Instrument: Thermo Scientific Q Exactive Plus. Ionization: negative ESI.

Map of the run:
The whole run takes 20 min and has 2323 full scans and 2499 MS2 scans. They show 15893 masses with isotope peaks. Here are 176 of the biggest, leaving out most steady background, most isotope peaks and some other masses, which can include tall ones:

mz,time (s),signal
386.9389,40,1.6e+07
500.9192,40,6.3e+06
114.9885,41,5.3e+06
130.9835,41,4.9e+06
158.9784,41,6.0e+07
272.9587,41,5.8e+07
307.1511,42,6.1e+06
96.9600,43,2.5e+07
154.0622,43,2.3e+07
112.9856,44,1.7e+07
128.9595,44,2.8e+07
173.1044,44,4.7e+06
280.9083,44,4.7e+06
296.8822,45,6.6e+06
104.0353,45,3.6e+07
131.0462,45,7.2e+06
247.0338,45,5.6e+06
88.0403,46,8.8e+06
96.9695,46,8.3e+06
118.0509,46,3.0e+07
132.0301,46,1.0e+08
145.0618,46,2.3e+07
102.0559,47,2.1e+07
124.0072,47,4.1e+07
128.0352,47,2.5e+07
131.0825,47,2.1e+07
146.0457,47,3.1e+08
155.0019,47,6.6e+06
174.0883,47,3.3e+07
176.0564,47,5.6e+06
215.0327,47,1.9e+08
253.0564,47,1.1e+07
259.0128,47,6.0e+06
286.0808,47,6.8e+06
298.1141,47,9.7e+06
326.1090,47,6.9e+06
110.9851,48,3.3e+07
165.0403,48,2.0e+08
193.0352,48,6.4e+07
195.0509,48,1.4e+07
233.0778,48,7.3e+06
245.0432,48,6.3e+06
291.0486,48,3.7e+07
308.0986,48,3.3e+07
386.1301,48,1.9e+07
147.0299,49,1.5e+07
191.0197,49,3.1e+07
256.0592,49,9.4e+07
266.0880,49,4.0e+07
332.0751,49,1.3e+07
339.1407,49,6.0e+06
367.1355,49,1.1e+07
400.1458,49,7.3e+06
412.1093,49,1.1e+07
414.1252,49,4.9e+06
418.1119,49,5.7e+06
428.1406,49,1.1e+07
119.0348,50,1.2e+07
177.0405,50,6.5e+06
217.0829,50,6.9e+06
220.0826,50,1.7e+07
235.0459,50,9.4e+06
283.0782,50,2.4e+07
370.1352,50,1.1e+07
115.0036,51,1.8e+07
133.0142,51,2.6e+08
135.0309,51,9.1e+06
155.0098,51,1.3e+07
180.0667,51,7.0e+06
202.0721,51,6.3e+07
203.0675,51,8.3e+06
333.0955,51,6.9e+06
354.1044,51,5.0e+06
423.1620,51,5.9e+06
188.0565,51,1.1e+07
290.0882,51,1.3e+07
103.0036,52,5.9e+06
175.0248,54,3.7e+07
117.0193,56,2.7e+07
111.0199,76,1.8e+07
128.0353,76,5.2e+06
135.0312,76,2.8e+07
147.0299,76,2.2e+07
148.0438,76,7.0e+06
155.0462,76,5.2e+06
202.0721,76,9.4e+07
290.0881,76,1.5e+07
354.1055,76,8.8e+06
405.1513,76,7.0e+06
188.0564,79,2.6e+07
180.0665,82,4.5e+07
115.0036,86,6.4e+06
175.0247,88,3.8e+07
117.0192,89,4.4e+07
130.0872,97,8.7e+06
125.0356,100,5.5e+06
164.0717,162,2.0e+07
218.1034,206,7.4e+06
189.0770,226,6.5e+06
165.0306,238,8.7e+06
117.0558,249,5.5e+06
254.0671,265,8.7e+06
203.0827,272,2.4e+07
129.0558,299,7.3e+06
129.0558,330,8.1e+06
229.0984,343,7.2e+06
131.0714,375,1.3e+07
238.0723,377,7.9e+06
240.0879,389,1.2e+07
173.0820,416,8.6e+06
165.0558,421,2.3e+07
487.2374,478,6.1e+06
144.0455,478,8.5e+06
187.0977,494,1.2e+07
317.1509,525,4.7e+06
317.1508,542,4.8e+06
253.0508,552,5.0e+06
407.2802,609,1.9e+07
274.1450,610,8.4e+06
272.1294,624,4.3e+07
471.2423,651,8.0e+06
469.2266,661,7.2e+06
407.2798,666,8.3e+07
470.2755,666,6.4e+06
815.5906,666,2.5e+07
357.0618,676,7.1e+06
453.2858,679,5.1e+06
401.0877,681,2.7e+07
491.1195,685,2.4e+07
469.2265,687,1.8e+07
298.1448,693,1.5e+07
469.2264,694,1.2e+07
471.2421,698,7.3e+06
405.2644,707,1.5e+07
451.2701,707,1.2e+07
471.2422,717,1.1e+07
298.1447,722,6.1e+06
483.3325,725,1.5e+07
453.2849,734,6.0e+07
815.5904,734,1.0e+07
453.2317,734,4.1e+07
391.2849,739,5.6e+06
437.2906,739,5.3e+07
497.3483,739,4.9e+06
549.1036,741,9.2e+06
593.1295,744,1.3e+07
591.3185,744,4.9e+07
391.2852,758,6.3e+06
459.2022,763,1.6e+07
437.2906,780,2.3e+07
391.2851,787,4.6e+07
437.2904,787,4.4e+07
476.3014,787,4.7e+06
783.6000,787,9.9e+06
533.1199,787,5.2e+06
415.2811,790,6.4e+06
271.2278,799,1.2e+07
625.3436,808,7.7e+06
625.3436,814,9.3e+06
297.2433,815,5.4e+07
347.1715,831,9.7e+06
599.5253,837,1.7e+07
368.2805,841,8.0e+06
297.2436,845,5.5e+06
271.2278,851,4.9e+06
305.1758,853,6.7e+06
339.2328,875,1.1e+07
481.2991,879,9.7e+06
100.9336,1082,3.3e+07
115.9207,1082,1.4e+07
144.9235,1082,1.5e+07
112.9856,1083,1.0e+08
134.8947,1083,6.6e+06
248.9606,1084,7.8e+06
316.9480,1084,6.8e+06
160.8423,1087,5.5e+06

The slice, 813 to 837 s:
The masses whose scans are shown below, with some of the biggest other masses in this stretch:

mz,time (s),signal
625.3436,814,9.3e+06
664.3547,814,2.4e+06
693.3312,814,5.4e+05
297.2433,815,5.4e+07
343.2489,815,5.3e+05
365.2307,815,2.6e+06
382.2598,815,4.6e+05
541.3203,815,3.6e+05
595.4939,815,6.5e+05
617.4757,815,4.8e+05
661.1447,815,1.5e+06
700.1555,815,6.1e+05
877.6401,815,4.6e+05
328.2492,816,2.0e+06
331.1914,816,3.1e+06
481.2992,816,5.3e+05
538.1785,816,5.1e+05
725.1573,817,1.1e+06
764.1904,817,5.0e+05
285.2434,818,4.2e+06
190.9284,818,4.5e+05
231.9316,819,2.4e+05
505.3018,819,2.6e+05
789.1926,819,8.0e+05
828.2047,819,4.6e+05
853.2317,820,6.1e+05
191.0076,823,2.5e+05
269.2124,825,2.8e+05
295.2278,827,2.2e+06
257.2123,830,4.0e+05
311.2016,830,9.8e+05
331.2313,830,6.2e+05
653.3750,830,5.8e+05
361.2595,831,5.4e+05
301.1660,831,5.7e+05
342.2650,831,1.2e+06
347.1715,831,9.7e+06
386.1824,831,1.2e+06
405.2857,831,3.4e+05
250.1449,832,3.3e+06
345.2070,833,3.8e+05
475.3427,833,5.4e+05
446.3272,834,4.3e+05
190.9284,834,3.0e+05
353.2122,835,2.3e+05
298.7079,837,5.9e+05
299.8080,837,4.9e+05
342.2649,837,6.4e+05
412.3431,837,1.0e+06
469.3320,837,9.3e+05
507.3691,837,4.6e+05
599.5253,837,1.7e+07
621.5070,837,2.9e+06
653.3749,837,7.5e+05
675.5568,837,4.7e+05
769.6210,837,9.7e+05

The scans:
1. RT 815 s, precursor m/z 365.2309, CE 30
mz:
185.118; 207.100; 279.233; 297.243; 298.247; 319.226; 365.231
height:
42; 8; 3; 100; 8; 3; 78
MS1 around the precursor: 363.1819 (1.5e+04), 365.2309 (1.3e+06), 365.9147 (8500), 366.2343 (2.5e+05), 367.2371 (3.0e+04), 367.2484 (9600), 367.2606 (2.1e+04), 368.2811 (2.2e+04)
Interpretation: The ion is C19H34NaO5-. Another ion of the same compound would help confirm this. Confidence 0.98.
Fragment ions: 185.118 C10H17O3-; 207.100 C10H16NaO3-; 297.243 C18H33O3- loss of CHNaO2; 365.231 precursor

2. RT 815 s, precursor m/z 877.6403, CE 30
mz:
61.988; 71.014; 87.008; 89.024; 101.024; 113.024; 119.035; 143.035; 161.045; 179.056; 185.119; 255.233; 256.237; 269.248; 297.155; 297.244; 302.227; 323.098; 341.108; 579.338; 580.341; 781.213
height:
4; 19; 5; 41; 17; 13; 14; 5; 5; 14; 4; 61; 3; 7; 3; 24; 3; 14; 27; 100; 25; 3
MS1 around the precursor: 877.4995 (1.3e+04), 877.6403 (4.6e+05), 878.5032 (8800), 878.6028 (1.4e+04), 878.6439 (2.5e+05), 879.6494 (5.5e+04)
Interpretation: Unassigned.

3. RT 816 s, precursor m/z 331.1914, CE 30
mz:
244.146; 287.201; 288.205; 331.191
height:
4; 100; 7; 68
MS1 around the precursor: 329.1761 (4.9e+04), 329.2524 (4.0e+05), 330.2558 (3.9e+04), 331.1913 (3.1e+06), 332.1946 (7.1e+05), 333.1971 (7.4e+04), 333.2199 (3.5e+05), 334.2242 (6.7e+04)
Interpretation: Likely formula C20H28O4 ([M-H]-, ion C20H27O4-). Confidence 0.87.
Fragment ions: 287.201 C19H27O2- loss of CO2; 331.191 precursor
Candidates for C20H28O4 [M-H]-, with the chance of each: 0.41 Carnosic acid, CC(C)c1cc2c(c(O)c1O)C1(C(=O)O)CCCC(C)(C)C1CC2; 0.09 Gibberellin A12, C=C1CC23CC1CCC2C1(C)CCCC(C)(C(=O)O)C1C3C(=O)O; 0.05 CC1CCC2(C)C(C(=O)O)=CCCC2C1(C)CCC1=CC(=O)OC1; 0.45 something else

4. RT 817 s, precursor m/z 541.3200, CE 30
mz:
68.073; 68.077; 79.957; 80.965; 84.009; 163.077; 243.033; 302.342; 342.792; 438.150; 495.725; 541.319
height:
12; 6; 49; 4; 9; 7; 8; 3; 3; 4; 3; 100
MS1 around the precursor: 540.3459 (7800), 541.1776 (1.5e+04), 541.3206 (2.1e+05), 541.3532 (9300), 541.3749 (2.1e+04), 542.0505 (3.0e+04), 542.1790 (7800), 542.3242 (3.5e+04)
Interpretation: Tentative composition C29H49O7S-. Another ion of the same compound would help confirm this. Confidence 0.86.
Fragment ions: 80.965 HO3S-; 163.077 C10H11O2-; 243.033 C10H11O5S-; 541.319 precursor

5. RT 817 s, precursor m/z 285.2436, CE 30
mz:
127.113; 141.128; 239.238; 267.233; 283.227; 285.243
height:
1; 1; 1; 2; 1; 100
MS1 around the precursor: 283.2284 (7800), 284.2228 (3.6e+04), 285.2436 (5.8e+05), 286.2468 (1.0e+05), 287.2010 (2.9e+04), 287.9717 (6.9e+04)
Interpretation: The ion is C17H33O3-. Confidence 1.00.
Fragment ions: 127.113 C8H15O-; 141.128 C9H17O-; 239.238 C16H31O- loss of CH2O2; 267.233 C17H31O2- loss of H2O; 285.243 precursor

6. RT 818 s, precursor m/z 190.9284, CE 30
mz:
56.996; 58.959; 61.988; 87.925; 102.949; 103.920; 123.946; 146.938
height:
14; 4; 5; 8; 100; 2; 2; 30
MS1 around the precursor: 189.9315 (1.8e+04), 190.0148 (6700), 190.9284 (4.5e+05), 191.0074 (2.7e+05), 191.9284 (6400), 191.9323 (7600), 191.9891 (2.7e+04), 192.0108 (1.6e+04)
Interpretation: Reads as inorganic or metal-containing ion. Confidence 0.80.

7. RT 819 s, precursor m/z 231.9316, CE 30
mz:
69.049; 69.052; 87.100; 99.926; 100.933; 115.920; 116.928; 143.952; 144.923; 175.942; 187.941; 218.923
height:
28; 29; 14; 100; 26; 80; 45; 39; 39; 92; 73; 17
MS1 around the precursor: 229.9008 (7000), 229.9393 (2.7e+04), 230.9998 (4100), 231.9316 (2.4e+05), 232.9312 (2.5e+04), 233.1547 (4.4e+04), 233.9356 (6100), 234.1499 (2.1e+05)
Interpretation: Reads as inorganic or metal-containing ion. Confidence 0.80.

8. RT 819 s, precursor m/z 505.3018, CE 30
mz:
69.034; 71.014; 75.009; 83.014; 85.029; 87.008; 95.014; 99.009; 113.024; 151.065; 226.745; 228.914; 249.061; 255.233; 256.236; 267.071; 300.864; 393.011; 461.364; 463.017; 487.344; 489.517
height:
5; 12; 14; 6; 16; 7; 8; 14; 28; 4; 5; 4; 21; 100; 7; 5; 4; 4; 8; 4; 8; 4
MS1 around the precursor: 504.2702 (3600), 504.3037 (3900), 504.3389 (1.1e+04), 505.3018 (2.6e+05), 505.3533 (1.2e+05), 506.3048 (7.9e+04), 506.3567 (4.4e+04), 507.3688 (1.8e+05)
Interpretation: Candidate ion formulas, none certain: C25H45O10- 0.85. If C25H45O10-: assigned product ions: 255.233 C16H31O2-, 249.061 C9H13O8-, 113.024 C5H5O3-, 99.009 C4H3O3-, 95.014 C5H3O2-, 87.008 C3H3O3-, 85.029 C4H5O2-, 83.014 C4H3O2-, 75.009 C2H3O3-, 71.014 C3H3O2-, 69.034 C4H5O-.

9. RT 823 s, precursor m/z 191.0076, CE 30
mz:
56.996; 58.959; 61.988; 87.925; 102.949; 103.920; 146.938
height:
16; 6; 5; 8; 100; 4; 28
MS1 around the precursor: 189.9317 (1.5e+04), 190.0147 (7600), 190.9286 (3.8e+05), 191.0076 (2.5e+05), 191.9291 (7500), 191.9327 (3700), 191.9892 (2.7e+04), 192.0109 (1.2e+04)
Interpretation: Tentative composition C6H4N2NaO4-. Another ion of the same compound would help confirm this. Some main peaks are unassigned, so the spectrum may be mixed. The spectrum may be mixed.

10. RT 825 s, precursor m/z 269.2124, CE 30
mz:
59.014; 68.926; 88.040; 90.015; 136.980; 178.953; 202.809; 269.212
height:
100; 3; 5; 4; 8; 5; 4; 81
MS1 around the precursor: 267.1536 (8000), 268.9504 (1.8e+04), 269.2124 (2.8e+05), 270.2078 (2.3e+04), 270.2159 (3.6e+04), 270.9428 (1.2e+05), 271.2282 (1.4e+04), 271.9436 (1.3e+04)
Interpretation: The ion is C16H29O3-. Confidence 0.93.
Fragment ions: 59.014 C2H3O2-; 269.212 precursor

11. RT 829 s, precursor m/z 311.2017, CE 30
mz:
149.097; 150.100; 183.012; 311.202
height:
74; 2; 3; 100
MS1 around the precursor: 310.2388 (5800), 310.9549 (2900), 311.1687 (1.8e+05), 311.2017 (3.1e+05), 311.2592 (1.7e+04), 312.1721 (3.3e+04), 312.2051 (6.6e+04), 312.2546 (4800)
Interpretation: Likely formula C21H28O2 ([M-H]-, ion C21H27O2-). Confidence 1.00.
Fragment ions: 149.097 C10H13O-; 311.202 precursor
Candidates for C21H28O2 [M-H]-, with the chance of each: 0.13 4-tert-butyl-2-[(5-tert-butyl-2-hydroxyphenyl)methyl]phenol, CC(C)(C)c1ccc(O)c(Cc2cc(C(C)(C)C)ccc2O)c1; 0.09 Cc1ccc(C(C)C)c(O)c1Cc1c(C)ccc(C(C)C)c1O; 0.05 2-tert-butyl-6-[(3-tert-butyl-2-hydroxyphenyl)methyl]phenol, CC(C)(C)c1cccc(Cc2cccc(C(C)(C)C)c2O)c1O; 0.04 4-butan-2-yl-2-[(5-butan-2-yl-2-hydroxyphenyl)methyl]phenol, CCC(C)c1ccc(O)c(Cc2cc(C(C)CC)ccc2O)c1; 0.03 Cc1cc(Cc2cc(C)c(C(C)C)cc2O)c(O)cc1C(C)C; 0.66 something else

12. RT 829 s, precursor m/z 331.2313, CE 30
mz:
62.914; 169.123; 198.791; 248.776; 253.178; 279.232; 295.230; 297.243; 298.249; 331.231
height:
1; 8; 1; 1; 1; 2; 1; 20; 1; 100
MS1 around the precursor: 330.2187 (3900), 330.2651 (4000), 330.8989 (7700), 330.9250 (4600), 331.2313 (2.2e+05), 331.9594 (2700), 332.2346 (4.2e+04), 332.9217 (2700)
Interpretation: Likely formula C18H36O3S ([M-H]-, ion C18H35O3S-). Confidence 0.99.
Fragment ions: 169.123 C10H17O2-; 279.232 C18H31O2-; 297.243 C18H33O3- loss of H2S; 331.231 precursor

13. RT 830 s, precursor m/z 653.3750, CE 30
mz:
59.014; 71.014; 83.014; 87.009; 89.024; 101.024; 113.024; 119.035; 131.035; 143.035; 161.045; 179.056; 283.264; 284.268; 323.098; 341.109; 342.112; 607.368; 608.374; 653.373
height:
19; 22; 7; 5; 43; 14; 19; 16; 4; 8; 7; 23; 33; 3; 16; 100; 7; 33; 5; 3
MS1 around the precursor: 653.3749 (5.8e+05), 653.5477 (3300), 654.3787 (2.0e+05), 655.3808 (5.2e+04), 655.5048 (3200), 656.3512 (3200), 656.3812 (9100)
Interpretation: The ion is C31H57O14-. Confidence 1.00.
Fragment ions: 59.014 C2H3O2-; 71.014 C3H3O2-; 83.014 C4H3O2-; 87.009 C3H3O3-; 89.024 C3H5O3-; 101.024 C4H5O3-; 113.024 C5H5O3-; 119.035 C4H7O4-; 143.035 C6H7O4-; 161.045 C6H9O5-; 179.056 C6H11O6-; 283.264 C18H35O2-; 323.098 C12H19O10-; 341.109 C12H21O11-; 607.368 C30H55O12- loss of CH2O2; 653.373 precursor

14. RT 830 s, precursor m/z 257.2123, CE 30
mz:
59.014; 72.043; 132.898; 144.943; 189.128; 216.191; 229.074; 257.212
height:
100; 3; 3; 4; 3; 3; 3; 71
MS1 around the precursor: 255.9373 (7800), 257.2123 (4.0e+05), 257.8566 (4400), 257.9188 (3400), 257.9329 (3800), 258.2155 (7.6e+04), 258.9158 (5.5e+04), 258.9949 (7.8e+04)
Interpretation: Likely formula C15H30O3 ([M-H]-, ion C15H29O3-). Confidence 0.92.
Fragment ions: 59.014 C2H3O2-; 257.212 precursor
Candidates for C15H30O3 [M-H]-, with the chance of each: 0.42 Pentadecanoic acid, 3-hydroxy-, (S)-, CCCCCCCCCCCCC(O)CC(=O)O; 0.17 3-hydroxy-3,7,11-trimethyldodecanoic acid, CC(C)CCCC(C)CCCC(C)(O)CC(=O)O; 0.41 something else

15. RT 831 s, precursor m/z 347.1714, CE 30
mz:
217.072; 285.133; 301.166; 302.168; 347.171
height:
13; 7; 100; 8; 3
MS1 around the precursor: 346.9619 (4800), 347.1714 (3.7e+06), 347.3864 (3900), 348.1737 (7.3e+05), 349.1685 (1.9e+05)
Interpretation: Level 4: C16H27O8-.
Fragment ions: 217.072 C9H13O6-; 285.133 C14H21O6- loss of C2H6O2; 301.166 C15H25O6- loss of CH2O2; 347.171 precursor

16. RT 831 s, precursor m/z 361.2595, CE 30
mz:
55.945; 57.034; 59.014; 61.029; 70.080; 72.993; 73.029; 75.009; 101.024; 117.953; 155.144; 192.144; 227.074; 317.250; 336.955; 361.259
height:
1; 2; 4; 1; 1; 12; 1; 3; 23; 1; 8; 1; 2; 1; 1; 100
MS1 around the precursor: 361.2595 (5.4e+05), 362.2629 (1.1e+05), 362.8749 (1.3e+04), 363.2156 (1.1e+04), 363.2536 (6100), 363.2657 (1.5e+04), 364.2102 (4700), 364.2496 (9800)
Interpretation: Likely formula C19H38O6 ([M-H]-, ion C19H37O6-). Confidence 0.99.
Fragment ions: 57.034 C3H5O-; 59.014 C2H3O2-; 61.029 C2H5O2-; 72.993 C2HO3-; 73.029 C3H5O2-; 75.009 C2H3O3-; 101.024 C4H5O3-; 155.144 C10H19O-; 361.259 precursor
Candidates for C19H38O6 [M-H]-, with the chance of each: 0.15 2-[2-[2-(2-undecoxyethoxy)ethoxy]ethoxy]acetic acid, CCCCCCCCCCCOCCOCCOCCOCC(=O)O; 0.14 CCCCCCCCCCOCCCOCCOCCOCC(=O)O (in silico); 0.71 something else

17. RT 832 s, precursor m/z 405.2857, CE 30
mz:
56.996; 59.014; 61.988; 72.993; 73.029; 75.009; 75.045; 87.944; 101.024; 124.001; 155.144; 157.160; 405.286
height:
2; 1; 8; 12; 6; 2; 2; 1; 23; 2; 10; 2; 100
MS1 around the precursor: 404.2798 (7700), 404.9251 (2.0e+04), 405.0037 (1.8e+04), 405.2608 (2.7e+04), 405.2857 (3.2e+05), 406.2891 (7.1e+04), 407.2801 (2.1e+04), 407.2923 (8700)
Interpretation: The ion is C21H41O7-. Confidence 0.99. Likely class: Carboxylic acids and derivatives.
Fragment ions: 59.014 C2H3O2-; 72.993 C2HO3-; 73.029 C3H5O2-; 75.009 C2H3O3-; 75.045 C3H7O2-; 101.024 C4H5O3-; 155.144 C10H19O-; 157.160 C10H21O-; 405.286 precursor

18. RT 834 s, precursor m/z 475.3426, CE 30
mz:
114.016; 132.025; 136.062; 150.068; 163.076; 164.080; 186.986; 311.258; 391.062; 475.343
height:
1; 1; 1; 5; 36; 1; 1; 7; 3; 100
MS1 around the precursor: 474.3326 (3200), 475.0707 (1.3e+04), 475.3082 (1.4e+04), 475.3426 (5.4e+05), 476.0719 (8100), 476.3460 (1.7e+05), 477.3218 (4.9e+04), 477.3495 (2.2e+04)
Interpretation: The ion is C29H47O5-. Confidence 1.00.
Fragment ions: 150.068 C9H10O2-•; 163.076 C10H11O2-; 311.258 C19H35O3-; 475.343 precursor

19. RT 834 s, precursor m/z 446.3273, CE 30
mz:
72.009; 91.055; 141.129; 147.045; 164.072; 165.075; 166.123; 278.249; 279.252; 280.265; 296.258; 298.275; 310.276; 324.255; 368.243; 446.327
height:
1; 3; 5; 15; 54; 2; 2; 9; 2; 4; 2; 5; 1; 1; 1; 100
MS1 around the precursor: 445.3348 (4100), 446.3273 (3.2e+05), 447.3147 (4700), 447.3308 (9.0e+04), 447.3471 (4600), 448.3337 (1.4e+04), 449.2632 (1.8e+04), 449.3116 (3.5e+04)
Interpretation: Likely formula C27H45NO4 ([M-H]-, ion C27H44NO4-). Confidence 1.00. Likely class: Carboxylic acids and derivatives.
Fragment ions: 91.055 C7H7-; 141.129 C9H17O-; 147.045 C9H7O2-; 164.072 C9H10NO2-; 166.123 C10H16NO-; 278.249 C18H32NO-; 280.265 C18H34NO-; 298.275 C18H36NO2-; 446.327 precursor
Candidates for C27H45NO4 [M-H]-, with the chance of each: 0.06 CCCCCCCCC(O)CCCCCCCCC(=O)NC(Cc1ccccc1)C(=O)O (in silico); 0.04 CCCCCCC(O)CCCCCCCCCCC(=O)NC(Cc1ccccc1)C(=O)O (in silico); 0.03 CCCCCCCC(O)CCCCCCCCCC(=O)NC(Cc1ccccc1)C(=O)O (in silico); 0.87 something else

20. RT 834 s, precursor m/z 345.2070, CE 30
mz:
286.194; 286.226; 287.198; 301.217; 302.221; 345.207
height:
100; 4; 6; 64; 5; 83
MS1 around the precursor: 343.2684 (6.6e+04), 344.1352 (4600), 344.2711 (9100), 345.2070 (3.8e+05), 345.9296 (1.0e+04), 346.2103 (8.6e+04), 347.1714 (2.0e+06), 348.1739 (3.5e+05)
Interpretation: Likely formula C21H30O4 ([M-H]-, ion C21H29O4-). Confidence 0.98.
Fragment ions: 286.194 C19H26O2-•; 301.217 C20H29O2- loss of CO2; 345.207 precursor
Candidates for C21H30O4 [M-H]-, with the chance of each: 0.13 COc1c(O)c(C(C)C)cc2c1C1(C(=O)O)CCCC(C)(C)C1CC2; 0.07 COc1c(C(C)C)cc2c(c1O)C1(C(=O)O)CCCC(C)(C)C1CC2; 0.07 COC(=O)C12CCCC(C)(C)C1CCc1cc(C(C)C)c(O)c(O)c12; 0.04 12-Hydroxy-11-methoxy-8,11,13-abietatrien-20-oic acid, CCCc1cc2c(c(OC)c1O)C1(C(=O)O)CCCC(C)(C)C1CC2; 0.69 something else

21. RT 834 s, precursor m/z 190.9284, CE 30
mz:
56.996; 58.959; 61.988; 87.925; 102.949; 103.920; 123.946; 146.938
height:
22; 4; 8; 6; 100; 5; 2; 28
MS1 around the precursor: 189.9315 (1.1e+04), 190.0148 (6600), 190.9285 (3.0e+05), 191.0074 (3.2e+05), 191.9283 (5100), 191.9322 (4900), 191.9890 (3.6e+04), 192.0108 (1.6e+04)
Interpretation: Reads as inorganic or metal-containing ion. Confidence 0.80. The spectrum may be mixed.

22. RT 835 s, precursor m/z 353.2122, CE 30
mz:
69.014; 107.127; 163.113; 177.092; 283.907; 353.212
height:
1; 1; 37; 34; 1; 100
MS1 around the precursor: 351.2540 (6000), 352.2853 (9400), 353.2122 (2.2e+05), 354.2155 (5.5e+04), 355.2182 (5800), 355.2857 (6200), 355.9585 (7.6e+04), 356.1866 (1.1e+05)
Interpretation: Likely formula C23H30O3 ([M-H]-, ion C23H29O3-). Confidence 0.71.
Fragment ions: 163.113 C11H15O-; 177.092 C11H13O2-; 353.212 precursor
Candidates for C23H30O3 [M-H]-, with the chance of each: 0.28 Cc1cc(C(C)(C)C)cc(Cc2cc(C(C)(C)C)cc(C=O)c2O)c1O; 0.72 something else

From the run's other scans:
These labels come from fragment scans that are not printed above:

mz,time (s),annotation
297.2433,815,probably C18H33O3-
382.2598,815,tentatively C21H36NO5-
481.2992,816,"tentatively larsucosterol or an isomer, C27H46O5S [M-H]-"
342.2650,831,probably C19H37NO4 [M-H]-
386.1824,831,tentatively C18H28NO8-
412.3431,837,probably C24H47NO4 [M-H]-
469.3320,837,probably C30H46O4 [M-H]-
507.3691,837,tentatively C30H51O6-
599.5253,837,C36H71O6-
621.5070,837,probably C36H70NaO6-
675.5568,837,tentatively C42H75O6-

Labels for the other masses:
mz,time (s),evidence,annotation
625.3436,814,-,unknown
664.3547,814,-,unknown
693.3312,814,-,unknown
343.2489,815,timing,probably [M+HCOO]- of the molecule that gives 297.2433 (C18H34O3)
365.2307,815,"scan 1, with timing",probably [M-H+HCOONa]- of the molecule that gives 297.2433 (C18H34O3)
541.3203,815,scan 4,tentatively C29H49O7S-
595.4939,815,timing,probably [2M-H]- of the molecule that gives 297.2433 (C18H34O3)
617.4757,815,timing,probably [2M+Na-2H]- of the molecule that gives 297.2433 (C18H34O3)
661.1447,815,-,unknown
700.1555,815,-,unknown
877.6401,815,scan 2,unknown
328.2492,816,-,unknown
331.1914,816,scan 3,probably C20H28O4 [M-H]-
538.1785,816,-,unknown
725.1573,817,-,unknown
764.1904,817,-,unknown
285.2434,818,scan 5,C17H33O3-
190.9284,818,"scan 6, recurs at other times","probably an inorganic or metal-containing ion (perhaps background, or a peak's tail)"
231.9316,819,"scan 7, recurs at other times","probably an inorganic or metal-containing ion (perhaps background, or a peak's tail)"
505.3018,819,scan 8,unknown
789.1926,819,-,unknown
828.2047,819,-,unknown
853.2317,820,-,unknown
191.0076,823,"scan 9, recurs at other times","tentatively C6H4N2NaO4- (the spectrum may be mixed) (perhaps background, or a peak's tail)"
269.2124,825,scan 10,C16H29O3-
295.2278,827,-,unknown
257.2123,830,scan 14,probably C15H30O3 [M-H]-
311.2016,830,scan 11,probably C21H28O2 [M-H]-
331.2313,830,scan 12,probably C18H36O3S [M-H]-
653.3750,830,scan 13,C31H57O14-
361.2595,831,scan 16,probably C19H38O6 [M-H]-
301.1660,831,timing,probably an in-source fragment of the molecule that gives 347.1715 (C16H27O8-)
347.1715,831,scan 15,C16H27O8-
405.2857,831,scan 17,C21H41O7-
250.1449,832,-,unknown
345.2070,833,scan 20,probably C21H30O4 [M-H]-
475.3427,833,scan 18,C29H47O5-
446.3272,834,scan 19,probably C27H45NO4 [M-H]-
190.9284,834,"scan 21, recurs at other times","probably an inorganic or metal-containing ion (perhaps background, or a peak's tail)"
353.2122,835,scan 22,probably C23H30O3 [M-H]-
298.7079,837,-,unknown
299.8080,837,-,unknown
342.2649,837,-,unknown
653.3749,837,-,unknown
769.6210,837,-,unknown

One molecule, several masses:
- At 815 s, 5 masses probably come from one molecule, C18H34O3: 297.2433 [M-H]-, 343.2489 [M+HCOO]-, 365.2307 [M-H+HCOONa]-, 595.4939 [2M-H]- and 617.4757 [2M+Na-2H]-.